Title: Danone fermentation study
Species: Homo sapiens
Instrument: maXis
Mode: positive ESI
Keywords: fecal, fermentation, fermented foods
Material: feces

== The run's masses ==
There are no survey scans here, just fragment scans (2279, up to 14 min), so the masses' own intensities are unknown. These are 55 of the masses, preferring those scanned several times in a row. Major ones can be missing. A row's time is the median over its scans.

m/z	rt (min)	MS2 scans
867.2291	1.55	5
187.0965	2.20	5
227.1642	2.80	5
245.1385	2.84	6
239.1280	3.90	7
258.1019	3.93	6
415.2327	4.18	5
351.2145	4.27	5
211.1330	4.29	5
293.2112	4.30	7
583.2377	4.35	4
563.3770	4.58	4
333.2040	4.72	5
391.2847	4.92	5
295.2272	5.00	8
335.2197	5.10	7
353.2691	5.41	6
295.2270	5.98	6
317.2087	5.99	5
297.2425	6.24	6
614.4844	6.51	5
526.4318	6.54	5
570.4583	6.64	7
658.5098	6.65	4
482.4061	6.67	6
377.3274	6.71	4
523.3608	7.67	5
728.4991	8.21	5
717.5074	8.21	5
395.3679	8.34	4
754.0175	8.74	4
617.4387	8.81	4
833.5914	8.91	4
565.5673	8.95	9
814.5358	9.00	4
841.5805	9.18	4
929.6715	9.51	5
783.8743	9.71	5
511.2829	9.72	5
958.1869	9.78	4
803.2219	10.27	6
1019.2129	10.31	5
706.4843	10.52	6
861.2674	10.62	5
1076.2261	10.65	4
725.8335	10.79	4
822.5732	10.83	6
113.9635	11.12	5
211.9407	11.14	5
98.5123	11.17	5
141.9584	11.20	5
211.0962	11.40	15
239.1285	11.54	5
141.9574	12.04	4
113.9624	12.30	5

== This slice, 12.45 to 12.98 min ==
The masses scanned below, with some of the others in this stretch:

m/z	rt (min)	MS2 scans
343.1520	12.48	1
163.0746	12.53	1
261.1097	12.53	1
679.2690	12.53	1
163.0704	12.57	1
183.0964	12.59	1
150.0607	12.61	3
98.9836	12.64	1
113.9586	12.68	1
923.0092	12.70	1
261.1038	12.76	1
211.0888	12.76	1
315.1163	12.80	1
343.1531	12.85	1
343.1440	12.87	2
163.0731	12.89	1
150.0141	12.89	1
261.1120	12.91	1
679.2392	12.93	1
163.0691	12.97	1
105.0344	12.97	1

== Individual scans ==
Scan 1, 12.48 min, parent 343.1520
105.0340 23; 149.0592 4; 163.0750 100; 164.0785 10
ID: [M+H]+ of C20H22O5; probably Di(propylene glycol) dibenzoate, CC(COCC(C)OC(=O)c1ccccc1)OC(=O)c1ccccc1 or a near isomer. This scan alone may not settle the call.
Ranked candidates for C20H22O5 [M+H]+:
  Di(propylene glycol) dibenzoate, CC(COCC(C)OC(=O)c1ccccc1)OC(=O)c1ccccc1, p=0.40
  2-(2-benzoyloxypropoxy)propyl benzoate, CC(COC(=O)c1ccccc1)OCC(C)OC(=O)c1ccccc1, p=0.09
  3-(3-benzoyloxypropoxy)propyl benzoate, O=C(OCCCOCCCOC(=O)c1ccccc1)c1ccccc1, p=0.08
  2-(1-benzoyloxypropan-2-yloxy)propyl benzoate, CC(COC(=O)c1ccccc1)OC(C)COC(=O)c1ccccc1, p=0.07
  none of these, p=0.36
Peaks:
  105.0340: C7H5O+
  149.0592: C9H9O2+ loss of C11H14O3
  163.0750: C10H11O2+ loss of C10H12O3

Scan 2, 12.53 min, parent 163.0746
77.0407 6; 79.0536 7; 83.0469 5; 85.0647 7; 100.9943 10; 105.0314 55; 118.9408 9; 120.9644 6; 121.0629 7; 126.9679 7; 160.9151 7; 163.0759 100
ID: Composition C10H11O2+; not identified further. This scan alone may not settle the call.

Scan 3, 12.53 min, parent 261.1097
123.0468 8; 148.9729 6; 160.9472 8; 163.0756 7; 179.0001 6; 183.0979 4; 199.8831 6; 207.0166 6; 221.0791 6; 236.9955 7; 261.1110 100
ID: Composition C13H18NaO4+; not identified further. This ion alone may not settle the call.

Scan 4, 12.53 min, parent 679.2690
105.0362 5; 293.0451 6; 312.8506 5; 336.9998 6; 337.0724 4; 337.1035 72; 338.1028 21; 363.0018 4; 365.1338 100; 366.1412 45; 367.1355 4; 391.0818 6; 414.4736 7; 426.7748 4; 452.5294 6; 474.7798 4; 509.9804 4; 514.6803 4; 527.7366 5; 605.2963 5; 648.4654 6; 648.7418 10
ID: Ranked ion formulas (unconfirmed): C36H43N2O9S+, score 0.10. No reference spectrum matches.

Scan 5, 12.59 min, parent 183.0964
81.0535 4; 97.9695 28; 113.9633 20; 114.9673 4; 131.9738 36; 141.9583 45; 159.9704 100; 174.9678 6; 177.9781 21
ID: Reads as inorganic or metal-containing ion.

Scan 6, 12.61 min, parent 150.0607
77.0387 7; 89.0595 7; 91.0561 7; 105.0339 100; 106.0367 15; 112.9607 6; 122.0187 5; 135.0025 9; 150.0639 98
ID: Tentative composition C7H10NaO2+. The selected precursor is its M+1 isotope peak.

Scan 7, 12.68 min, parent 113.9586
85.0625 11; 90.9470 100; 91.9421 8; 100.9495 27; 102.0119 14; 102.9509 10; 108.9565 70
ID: Reads as inorganic or metal-containing ion. This scan alone may not settle the call.

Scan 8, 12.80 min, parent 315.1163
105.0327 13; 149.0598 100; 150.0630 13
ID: Ranked ion formulas (unconfirmed): C11H20N2NaO7+, score 0.19. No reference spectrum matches.

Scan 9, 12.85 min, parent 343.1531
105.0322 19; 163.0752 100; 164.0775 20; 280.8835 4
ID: Likely Di(propylene glycol) dibenzoate, CC(COCC(C)OC(=O)c1ccccc1)OC(=O)c1ccccc1 (C20H22O5, [M+H]+). This scan alone may not settle the call.
Ranked candidates for C20H22O5 [M+H]+:
  Di(propylene glycol) dibenzoate, CC(COCC(C)OC(=O)c1ccccc1)OC(=O)c1ccccc1, p=0.73
  2-(2-benzoyloxypropoxy)propyl benzoate, CC(COC(=O)c1ccccc1)OCC(C)OC(=O)c1ccccc1, p=0.04
  none of these, p=0.23
Peaks:
  163.0752: C10H11O2+ from *CC(C)OC(=O)c1ccccc1

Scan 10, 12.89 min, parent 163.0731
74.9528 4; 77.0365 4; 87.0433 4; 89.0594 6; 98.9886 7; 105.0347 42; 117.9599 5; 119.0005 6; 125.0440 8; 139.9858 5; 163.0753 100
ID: By mass alone: 89.0594 C4H9O2+, 87.0433 C4H7O2+. Formula: undetermined. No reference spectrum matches.

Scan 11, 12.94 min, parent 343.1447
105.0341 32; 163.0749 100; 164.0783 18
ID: Ranked ion formulas (unconfirmed): C22H19N2O2+, score 0.13. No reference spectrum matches.

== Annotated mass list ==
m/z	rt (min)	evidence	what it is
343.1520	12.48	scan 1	likely Di(propylene glycol) dibenzoate or an isomer, C20H22O5 [M+H]+, usually a lab contaminant
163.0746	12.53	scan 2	probably C10H11O2+
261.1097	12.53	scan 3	probably C13H18NaO4+
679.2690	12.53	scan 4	unknown
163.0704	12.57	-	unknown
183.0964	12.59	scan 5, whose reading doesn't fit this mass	unknown
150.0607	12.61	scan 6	perhaps an isotope peak of C7H10NaO2+
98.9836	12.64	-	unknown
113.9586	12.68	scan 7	probably an inorganic or metal-containing ion
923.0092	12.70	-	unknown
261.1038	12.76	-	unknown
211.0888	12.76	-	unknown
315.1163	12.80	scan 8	unknown
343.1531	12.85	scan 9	likely Di(propylene glycol) dibenzoate, C20H22O5 [M+H]+, usually a lab contaminant
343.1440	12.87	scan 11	unknown
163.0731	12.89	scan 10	unknown
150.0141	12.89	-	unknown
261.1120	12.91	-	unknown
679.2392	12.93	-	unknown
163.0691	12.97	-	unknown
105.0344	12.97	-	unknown